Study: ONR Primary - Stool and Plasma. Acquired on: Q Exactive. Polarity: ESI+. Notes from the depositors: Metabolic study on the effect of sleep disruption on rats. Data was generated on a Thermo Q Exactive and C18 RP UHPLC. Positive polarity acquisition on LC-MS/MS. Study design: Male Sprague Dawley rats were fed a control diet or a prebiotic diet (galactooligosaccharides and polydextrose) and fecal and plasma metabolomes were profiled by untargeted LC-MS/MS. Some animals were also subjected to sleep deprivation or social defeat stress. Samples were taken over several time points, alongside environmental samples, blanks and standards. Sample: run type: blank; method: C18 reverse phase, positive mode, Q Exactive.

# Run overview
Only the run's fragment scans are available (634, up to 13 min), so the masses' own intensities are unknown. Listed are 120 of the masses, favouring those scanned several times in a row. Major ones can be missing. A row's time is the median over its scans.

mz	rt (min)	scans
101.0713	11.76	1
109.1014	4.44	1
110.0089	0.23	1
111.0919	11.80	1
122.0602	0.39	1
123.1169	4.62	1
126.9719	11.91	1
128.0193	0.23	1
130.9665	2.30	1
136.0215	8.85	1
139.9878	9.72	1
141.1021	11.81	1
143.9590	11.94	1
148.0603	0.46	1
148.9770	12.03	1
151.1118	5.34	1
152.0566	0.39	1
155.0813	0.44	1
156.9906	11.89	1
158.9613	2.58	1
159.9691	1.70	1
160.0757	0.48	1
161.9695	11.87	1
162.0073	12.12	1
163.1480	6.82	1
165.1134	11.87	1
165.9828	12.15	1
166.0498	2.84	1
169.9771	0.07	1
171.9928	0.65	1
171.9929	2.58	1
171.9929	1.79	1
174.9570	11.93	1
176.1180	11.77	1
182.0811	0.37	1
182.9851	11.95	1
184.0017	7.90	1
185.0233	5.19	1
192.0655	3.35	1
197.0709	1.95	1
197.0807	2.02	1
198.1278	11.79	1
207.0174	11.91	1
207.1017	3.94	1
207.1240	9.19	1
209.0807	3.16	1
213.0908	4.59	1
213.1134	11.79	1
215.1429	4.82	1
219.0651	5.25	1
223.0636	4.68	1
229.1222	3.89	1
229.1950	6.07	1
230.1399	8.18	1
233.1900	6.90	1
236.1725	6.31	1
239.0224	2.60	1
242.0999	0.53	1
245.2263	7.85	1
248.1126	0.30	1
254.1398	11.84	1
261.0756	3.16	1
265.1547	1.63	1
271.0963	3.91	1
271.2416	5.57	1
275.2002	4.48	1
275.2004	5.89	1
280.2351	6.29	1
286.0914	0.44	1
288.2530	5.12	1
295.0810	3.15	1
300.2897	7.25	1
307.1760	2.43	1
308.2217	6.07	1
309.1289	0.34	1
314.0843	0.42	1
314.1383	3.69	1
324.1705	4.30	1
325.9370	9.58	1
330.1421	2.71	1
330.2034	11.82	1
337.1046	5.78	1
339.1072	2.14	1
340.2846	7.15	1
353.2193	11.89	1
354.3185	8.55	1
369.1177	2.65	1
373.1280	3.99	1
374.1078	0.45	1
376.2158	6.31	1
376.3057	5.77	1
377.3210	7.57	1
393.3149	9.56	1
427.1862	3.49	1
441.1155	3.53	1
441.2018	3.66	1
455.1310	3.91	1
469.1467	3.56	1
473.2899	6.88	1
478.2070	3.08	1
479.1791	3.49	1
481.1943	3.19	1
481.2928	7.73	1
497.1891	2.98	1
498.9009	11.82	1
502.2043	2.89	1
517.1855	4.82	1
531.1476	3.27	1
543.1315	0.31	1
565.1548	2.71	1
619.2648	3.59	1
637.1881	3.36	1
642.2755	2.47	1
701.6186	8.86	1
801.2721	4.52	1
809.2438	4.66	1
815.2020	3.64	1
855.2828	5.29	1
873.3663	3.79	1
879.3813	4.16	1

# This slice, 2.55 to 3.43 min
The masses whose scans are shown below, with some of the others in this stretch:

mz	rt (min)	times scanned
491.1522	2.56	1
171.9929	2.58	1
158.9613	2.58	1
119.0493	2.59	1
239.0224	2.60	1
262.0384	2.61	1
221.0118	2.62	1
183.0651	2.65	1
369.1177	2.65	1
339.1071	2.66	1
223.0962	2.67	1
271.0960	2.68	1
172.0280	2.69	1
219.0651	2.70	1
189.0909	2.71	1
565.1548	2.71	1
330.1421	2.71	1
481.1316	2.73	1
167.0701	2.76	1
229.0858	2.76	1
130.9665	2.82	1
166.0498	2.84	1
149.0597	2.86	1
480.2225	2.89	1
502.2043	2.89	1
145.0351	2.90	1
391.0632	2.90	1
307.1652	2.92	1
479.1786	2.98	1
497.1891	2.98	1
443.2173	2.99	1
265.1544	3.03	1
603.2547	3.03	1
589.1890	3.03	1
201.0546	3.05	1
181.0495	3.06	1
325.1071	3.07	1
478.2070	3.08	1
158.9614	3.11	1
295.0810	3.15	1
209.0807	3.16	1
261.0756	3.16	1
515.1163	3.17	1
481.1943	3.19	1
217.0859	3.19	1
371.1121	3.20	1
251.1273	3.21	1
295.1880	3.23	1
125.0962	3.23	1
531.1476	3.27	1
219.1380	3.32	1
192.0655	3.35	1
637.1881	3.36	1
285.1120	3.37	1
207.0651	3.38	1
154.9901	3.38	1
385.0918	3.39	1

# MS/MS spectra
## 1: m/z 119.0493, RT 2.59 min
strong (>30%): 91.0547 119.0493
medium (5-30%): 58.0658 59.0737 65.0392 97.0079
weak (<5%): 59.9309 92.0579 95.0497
Ion formula C8H7O+; adduct and structure open. Estimated probability 1.00.
Candidates, with the chance of each:
  Phenylacetic acid, O=C(O)Cc1ccccc1 as [M+H-H2O]+: 18%
  Benzofuran, c1ccc2occc2c1 as [M+H]+: 7%
  2-[(E)-but-1-en-3-ynyl]furan, C#CC=Cc1ccco1 as [M+H]+: 4%
  something else: 71%
Peak assignments:
  65.0392 C5H5+
  91.0547 C7H7+
  119.0493 C8H7O+ precursor

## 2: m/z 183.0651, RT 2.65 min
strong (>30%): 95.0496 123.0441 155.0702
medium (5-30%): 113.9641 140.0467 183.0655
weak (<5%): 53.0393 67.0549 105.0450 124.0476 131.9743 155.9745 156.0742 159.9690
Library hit: Syringaldehyde; C9H10O4; [M+H]+; COc1cc(C=O)cc(OC)c1O. (Benzenoids > Phenols).
Peak assignments:
  53.0393 C4H5+
  67.0549 C5H7+
  95.0496 C6H7O+
  123.0441 C7H7O2+
  140.0467 C7H8O3+•
  155.0702 C8H11O3+
  183.0655 C9H11O4+ precursor

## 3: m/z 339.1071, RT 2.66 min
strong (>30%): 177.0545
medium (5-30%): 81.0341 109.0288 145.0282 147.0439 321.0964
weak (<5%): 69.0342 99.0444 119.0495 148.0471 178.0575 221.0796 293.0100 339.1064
Ion formula C16H19O8+; adduct and structure open. Estimated probability 1.00.
Peak assignments:
  81.0341 C5H5O+
  109.0288 C6H5O2+
  145.0282 C9H5O2+
  147.0439 C9H7O2+
  177.0545 C10H9O3+
  321.0964 C16H17O7+
  339.1064 C16H19O8+ precursor

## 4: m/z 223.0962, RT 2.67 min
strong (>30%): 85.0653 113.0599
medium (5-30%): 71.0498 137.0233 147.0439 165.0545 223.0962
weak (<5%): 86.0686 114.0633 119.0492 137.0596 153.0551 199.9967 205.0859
C12H15O4+; most likely C12H14O4 as [M+H]+. No structure assigned. Estimated probability 1.00. Likely class: Organooxygen compounds.
Peak assignments:
  71.0498 C4H7O+
  85.0653 C5H9O+
  113.0599 C6H9O2+
  137.0233 C7H5O3+
  147.0439 C9H7O2+
  165.0545 C9H9O3+
  223.0962 C12H15O4+ precursor

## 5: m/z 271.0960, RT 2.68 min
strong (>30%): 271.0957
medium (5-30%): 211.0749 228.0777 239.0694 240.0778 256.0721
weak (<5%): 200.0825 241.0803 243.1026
C16H15O4+; most likely C16H14O4 as [M+H]+. No structure assigned. Estimated probability 0.91.
Candidates for C16H14O4 [M+H]+, with the chance of each:
  COc1cc(O)c2c(ccc3cc(OC)c(O)cc32)c1 (in silico): 7%
  3,5-dimethoxy-2,7-phenanthrenediol, COc1cc2c(ccc3cc(O)cc(OC)c32)cc1O: 6%
  COc1cc(O)c2c(ccc3cc(O)c(OC)cc32)c1 (in silico): 3%
  something else: 84%
Peak assignments:
  200.0825 C13H12O2+•
  211.0749 C14H11O2+
  228.0777 C14H12O3+•
  240.0778 C15H12O3+•
  243.1026 C15H15O3+
  271.0957 C16H15O4+ precursor

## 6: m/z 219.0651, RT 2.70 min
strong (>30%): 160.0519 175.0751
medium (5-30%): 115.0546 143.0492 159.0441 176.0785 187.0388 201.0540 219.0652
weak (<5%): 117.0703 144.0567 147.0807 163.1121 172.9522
C12H11O4+; most likely C12H10O4 as [M+H]+. No structure assigned. Estimated probability 0.99. Likely class: Naphthalenes.
Candidates for C12H10O4 [M+H]+, with the chance of each:
  COc1cc(C(=O)O)cc2cccc(O)c12: 9%
  6-hydroxy-4-methoxynaphthalene-2-carboxylic acid, COc1cc(C(=O)O)cc2ccc(O)cc12: 3%
  something else: 88%
Peak assignments:
  115.0546 C9H7+
  143.0492 C10H7O+
  159.0441 C10H7O2+
  160.0519 C10H8O2+•
  175.0751 C11H11O2+
  187.0388 C11H7O3+
  201.0540 C12H9O3+
  219.0652 C12H11O4+ precursor

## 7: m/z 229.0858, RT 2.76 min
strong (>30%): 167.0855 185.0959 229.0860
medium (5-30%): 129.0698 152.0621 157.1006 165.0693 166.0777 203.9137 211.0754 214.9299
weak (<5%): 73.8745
Ion formula C14H13O3+; adduct and structure open. Estimated probability 0.99. Likely class: Benzene and substituted derivatives.
Peak assignments:
  129.0698 C10H9+
  152.0621 C12H8+•
  157.1006 C12H13+
  165.0693 C13H9+
  167.0855 C13H11+
  185.0959 C13H13O+
  211.0754 C14H11O2+
  229.0860 C14H13O3+ precursor

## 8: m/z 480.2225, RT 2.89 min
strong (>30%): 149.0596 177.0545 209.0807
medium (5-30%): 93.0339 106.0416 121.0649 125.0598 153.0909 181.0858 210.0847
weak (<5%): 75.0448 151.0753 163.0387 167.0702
C24H34NO9+; most likely C24H30O9 as [M+NH4]+. No structure assigned. Estimated probability 0.97.
Peak assignments:
  93.0339 C6H5O+
  121.0649 C8H9O+
  125.0598 C7H9O2+
  149.0596 C9H9O2+
  153.0909 C9H13O2+
  177.0545 C10H9O3+
  181.0858 C10H13O3+
  209.0807 C11H13O4+

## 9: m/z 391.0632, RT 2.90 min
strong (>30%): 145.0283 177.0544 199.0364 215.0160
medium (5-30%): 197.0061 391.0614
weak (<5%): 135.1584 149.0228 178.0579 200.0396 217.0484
C16H16NaO10+; most likely C16H16O10 as [M+Na]+. No structure assigned. Estimated probability 0.99.
Candidates for C16H16O10 [M+Na]+, with the chance of each:
  COc1cc(C=CC(=O)OC(=O)CC(O)(CC(=O)O)C(=O)O)ccc1O: 21%
  COc1cc(C=CC(=O)OC(C(=O)O)C(CC(=O)O)C(=O)O)ccc1O (in silico): 9%
  something else: 70%
Peak assignments:
  145.0283 C9H5O2+
  149.0228 C8H5O3+
  177.0544 C10H9O3+
  197.0061 C6H6NaO6+
  199.0364 C10H8NaO3+
  215.0160 C6H8NaO7+
  391.0614 C16H16NaO10+ precursor

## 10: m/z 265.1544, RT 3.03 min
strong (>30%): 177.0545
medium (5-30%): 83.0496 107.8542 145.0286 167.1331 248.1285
Ion formula C14H21N2O3+; adduct and structure open. Estimated probability 1.00. Likely class: Cinnamic acids and derivatives.
Peak assignments:
  83.0496 C5H7O+
  145.0286 C9H5O2+
  177.0545 C10H9O3+
  248.1285 C14H18NO3+

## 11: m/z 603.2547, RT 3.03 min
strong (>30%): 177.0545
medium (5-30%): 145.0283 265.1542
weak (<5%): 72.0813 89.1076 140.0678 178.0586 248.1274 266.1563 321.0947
Ion formula C30H39N2O11+; adduct and structure open. Estimated probability 0.99.
Peak assignments:
  145.0283 C9H5O2+
  177.0545 C10H9O3+
  248.1274 C14H18NO3+
  265.1542 C14H21N2O3+

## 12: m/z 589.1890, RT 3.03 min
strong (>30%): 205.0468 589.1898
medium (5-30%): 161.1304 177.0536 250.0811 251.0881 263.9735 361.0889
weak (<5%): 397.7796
C27H34NaO13+; most likely C27H34O13 as [M+Na]+. No structure assigned. Estimated probability 0.98.
Candidates for C27H34O13 [M+Na]+, with the chance of each:
  COc1cc(C=CC(=O)OCC2OC(Oc3c(OC)cc(CC(O)CO)cc3OC)C(O)C(O)C2O)ccc1O (in silico): 14%
  something else: 86%
Peak assignments:
  205.0468 C9H10NaO4+
  250.0811 C11H15NaO5+•
  361.0889 C16H18NaO8+
  589.1898 C27H34NaO13+ precursor

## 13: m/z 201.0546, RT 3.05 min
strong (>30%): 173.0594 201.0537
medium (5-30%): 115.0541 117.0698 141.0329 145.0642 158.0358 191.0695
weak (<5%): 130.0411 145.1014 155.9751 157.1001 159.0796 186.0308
Ion formula C12H9O3+; adduct and structure open. Estimated probability 1.00.
Peak assignments:
  115.0541 C9H7+
  117.0698 C9H9+
  145.0642 C10H9O+
  158.0358 C10H6O2+•
  173.0594 C11H9O2+
  186.0308 C11H6O3+•
  201.0537 C12H9O3+ precursor

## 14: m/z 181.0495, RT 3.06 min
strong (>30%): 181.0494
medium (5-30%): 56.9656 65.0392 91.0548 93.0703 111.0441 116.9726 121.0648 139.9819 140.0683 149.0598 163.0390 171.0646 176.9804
Ion formula C9H9O4+; adduct and structure open. Estimated probability 1.00.
Candidates for C9H10O5 [M+H-H2O]+, with the chance of each:
  Syringic acid, COc1cc(C(=O)O)cc(OC)c1O: 11%
  something else: 89%
Peak assignments:
  65.0392 C5H5+
  91.0548 C7H7+
  93.0703 C7H9+
  111.0441 C6H7O2+
  163.0390 C9H7O3+
  181.0494 C9H9O4+ precursor

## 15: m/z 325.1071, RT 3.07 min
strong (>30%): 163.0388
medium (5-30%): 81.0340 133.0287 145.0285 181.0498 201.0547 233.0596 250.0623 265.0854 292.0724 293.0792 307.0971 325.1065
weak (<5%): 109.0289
Ion formula C19H17O5+; adduct and structure open. Estimated probability 0.99.
Peak assignments:
  81.0340 C5H5O+
  109.0289 C6H5O2+
  133.0287 C8H5O2+
  145.0285 C9H5O2+
  163.0388 C9H7O3+
  181.0498 C9H9O4+
  201.0547 C12H9O3+
  233.0596 C16H9O2+
  265.0854 C17H13O3+
  307.0971 C19H15O4+
  325.1065 C19H17O5+ precursor

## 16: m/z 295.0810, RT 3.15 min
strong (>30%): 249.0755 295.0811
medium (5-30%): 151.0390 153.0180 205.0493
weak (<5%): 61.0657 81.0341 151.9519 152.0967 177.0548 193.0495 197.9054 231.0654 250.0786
C14H15O7+; most likely C14H14O7 as [M+H]+. No structure assigned. Estimated probability 0.98. Likely class: Benzopyrans.
Candidates for C14H14O7 [M+H]+, with the chance of each:
  O=C(O)C(O)CCCc1cc(=O)c2c(O)cc(O)cc2o1 (in silico): 15%
  something else: 85%
Peak assignments:
  151.0390 C8H7O3+
  153.0180 C7H5O4+
  205.0493 C11H9O4+
  231.0654 C13H11O4+
  249.0755 C13H13O5+
  295.0811 C14H15O7+ precursor

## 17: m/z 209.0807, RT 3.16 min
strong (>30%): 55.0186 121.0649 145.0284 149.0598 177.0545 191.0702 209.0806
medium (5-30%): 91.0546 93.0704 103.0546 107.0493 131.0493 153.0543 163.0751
Level 2: Sinapaldehyde | C11H12O4 | [M+H]+ | c1c(C=CC=O)cc(OC)c(O)c1OC. Compound class: Benzenoids > Phenols.
Peak assignments:
  55.0186 C3H3O+
  91.0546 C7H7+ benzyl/tropylium
  93.0704 C7H9+
  103.0546 C8H7+
  107.0493 C7H7O+
  121.0649 C8H9O+
  131.0493 C9H7O+
  145.0284 C9H5O2+
  149.0598 C9H9O2+
  153.0543 C8H9O3+
  177.0545 C10H9O3+ feruloyl acylium
  191.0702 C11H11O3+
  209.0806 C11H13O4+ precursor

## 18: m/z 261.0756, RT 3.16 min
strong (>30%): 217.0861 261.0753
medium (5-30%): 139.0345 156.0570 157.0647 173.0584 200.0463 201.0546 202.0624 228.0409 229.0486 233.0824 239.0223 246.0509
C14H13O5+; most likely C14H12O5 as [M+H]+. No structure assigned. Estimated probability 0.92.
Candidates for C14H12O5 [M+H]+, with the chance of each:
  COc1cc2cc3c(cc2c(OC)c1O)COC3=O: 16%
  something else: 84%
Peak assignments:
  156.0570 C11H8O+•
  157.0647 C11H9O+
  200.0463 C12H8O3+•
  201.0546 C12H9O3+
  202.0624 C12H10O3+•
  217.0861 C13H13O3+
  261.0753 C14H13O5+ precursor

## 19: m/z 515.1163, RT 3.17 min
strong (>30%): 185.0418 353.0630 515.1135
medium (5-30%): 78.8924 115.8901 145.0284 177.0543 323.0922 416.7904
C23H24NaO12+; most likely C23H24O12 as [M+Na]+. No structure assigned. Estimated probability 0.94.
Peak assignments:
  145.0284 C9H5O2+
  177.0543 C10H9O3+
  185.0418 C6H10NaO5+
  323.0922 C19H15O5+
  353.0630 C17H14NaO7+
  515.1135 C23H24NaO12+ precursor

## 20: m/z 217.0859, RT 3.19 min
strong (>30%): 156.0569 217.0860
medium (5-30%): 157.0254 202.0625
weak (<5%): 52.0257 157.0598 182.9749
Ion formula C13H13O3+; adduct and structure open. Estimated probability 1.00.
Candidates for C13H12O3 [M+H]+, with the chance of each:
  COc1ccc2ccccc(=O)c2c1OC (in silico): 14%
  something else: 86%
Peak assignments:
  156.0569 C11H8O+•
  202.0625 C12H10O3+•
  217.0860 C13H13O3+ precursor

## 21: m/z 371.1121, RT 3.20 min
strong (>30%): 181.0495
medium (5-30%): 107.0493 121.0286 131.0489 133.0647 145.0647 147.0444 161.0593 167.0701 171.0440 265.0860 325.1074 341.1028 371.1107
C20H19O7+; most likely C20H18O7 as [M+H]+. No structure assigned. Estimated probability 0.73.
Peak assignments:
  107.0493 C7H7O+
  121.0286 C7H5O2+
  131.0489 C9H7O+
  133.0647 C9H9O+
  145.0647 C10H9O+
  147.0444 C9H7O2+
  161.0593 C10H9O2+
  167.0701 C9H11O3+
  171.0440 C11H7O2+
  181.0495 C9H9O4+
  265.0860 C17H13O3+
  325.1074 C19H17O5+
  341.1028 C19H17O6+
  371.1107 C20H19O7+ precursor

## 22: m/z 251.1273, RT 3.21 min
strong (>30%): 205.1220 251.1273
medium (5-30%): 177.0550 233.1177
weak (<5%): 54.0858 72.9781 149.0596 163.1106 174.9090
Ion formula probably C14H19O4+. Another ion of the same compound would help confirm this. Estimated probability 0.83.
Peak assignments:
  149.0596 C9H9O2+
  177.0550 C10H9O3+
  205.1220 C13H17O2+
  233.1177 C14H17O3+
  251.1273 C14H19O4+ precursor

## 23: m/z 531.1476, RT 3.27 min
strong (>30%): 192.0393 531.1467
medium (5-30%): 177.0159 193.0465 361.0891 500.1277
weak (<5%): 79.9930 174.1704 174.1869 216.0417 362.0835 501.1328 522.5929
C24H28NaO12+; most likely C24H28O12 as [M+Na]+. No structure assigned. Estimated probability 0.97.
Candidates for C24H28O12 [M+Na]+, with the chance of each:
  COc1cc(C=CC(=O)OCC2OC(Oc3c(OC)cc(O)cc3OC)C(O)C(O)C2O)ccc1O (in silico): 16%
  something else: 84%
Peak assignments:
  177.0159 C7H6NaO4+
  192.0393 C8H9NaO4+•
  193.0465 C8H10NaO4+
  361.0891 C16H18NaO8+
  531.1467 C24H28NaO12+ precursor

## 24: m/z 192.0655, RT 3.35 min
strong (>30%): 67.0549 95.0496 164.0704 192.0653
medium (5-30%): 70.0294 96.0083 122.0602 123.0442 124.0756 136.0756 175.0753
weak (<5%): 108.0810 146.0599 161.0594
Ion formula C10H10NO3+; adduct and structure open. Estimated probability 0.96.
Peak assignments:
  67.0549 C5H7+
  70.0294 C3H4NO+
  95.0496 C6H7O+
  96.0083 C4H2NO2+
  108.0810 C7H10N+
  122.0602 C7H8NO+
  123.0442 C7H7O2+
  136.0756 C8H10NO+
  146.0599 C9H8NO+
  164.0704 C9H10NO2+
  192.0653 C10H10NO3+ precursor

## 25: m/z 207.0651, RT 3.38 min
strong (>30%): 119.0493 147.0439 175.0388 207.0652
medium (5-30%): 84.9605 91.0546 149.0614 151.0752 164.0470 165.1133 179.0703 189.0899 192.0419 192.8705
Sinapic acid, C11H12O5, [M+H-H2O]+, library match (level 2). SMILES COc1cc(C=CC(=O)O)cc(OC)c1O. (Cinnamic acids and derivatives).
Peak assignments:
  91.0546 C7H7+ benzyl/tropylium
  119.0493 C8H7O+
  147.0439 C9H7O2+ coumaroyl acylium
  175.0388 C10H7O3+
  179.0703 C10H11O3+
  192.0419 C10H8O4+•
  207.0652 C11H11O4+ precursor

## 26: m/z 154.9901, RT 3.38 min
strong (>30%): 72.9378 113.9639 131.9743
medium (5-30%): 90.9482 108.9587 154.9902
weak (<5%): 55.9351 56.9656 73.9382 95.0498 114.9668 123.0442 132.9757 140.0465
Reads as inorganic or metal-containing ion. Estimated probability 0.80.

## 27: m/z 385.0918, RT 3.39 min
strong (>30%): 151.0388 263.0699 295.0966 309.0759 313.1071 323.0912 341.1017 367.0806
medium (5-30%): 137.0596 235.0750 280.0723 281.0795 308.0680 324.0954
C20H17O8+; most likely C20H16O8 as [M+H]+. No structure assigned. Estimated probability 0.76.
Candidates for C20H16O8 [M+H]+, with the chance of each:
  COc1cc(-c2oc3c(OC)cc(C=CC(=O)O)cc3c2C(=O)O)ccc1O: 13%
  something else: 87%
Peak assignments:
  137.0596 C8H9O2+
  151.0388 C8H7O3+
  235.0750 C16H11O2+
  263.0699 C17H11O3+
  295.0966 C18H15O4+
  308.0680 C18H12O5+•
  309.0759 C18H13O5+
  313.1071 C18H17O5+
  323.0912 C19H15O5+
  341.1017 C19H17O6+
  367.0806 C20H15O7+

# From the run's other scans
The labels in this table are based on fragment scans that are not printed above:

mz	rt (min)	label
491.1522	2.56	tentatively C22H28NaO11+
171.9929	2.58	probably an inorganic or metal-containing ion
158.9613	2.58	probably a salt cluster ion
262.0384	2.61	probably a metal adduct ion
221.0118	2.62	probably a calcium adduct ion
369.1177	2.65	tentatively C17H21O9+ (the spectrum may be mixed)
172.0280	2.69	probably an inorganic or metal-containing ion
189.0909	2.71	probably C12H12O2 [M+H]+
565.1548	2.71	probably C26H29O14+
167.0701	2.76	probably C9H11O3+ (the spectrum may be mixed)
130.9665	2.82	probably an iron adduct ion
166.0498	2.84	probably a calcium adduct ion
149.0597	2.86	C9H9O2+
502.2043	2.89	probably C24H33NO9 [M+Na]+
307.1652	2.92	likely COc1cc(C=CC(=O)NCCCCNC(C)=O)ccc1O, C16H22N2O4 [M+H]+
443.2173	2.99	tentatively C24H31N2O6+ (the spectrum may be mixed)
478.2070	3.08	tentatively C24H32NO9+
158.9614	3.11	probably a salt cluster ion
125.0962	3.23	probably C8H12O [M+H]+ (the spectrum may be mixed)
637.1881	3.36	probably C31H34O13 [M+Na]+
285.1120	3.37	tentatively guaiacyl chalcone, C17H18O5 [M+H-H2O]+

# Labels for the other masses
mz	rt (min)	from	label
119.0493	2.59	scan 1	C8H7O+
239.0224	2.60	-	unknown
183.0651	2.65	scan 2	putatively Syringaldehyde, C9H10O4 [M+H]+
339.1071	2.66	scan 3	C16H19O8+
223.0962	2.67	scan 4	probably C12H14O4 [M+H]+
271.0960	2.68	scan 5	probably C16H14O4 [M+H]+
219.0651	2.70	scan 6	probably C12H10O4 [M+H]+
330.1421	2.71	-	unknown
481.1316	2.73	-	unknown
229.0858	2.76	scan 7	C14H13O3+
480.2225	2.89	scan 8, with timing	probably [M+H]+ of the molecule that gives 502.2043 (C24H33NO9)
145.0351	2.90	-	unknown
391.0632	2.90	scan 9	probably C16H16O10 [M+Na]+
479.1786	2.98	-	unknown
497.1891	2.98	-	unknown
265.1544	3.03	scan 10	C14H21N2O3+
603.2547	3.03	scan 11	C30H39N2O11+
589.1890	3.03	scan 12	probably C27H34O13 [M+Na]+
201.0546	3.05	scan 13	C12H9O3+
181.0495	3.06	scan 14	C9H9O4+
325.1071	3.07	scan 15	C19H17O5+
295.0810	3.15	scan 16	probably C14H14O7 [M+H]+
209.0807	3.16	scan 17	putatively Sinapaldehyde, C11H12O4 [M+H]+
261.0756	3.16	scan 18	probably C14H12O5 [M+H]+
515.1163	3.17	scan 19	probably C23H24O12 [M+Na]+
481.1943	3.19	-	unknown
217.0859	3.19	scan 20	C13H13O3+
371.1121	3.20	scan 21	probably C20H18O7 [M+H]+
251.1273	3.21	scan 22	tentatively C14H19O4+
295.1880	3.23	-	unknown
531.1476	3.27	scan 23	probably C24H28O12 [M+Na]+
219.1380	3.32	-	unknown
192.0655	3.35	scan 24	C10H10NO3+
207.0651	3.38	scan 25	putatively Sinapic acid, C11H12O5 [M+H-H2O]+
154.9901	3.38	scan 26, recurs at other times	probably an inorganic or metal-containing ion (perhaps background, or a peak's tail)
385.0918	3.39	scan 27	probably C20H16O8 [M+H]+

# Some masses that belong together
- At 2.89 min, 2 masses probably come from one molecule, C24H33NO9: 502.2043 [M+Na]+ and 480.2225 [M+H]+.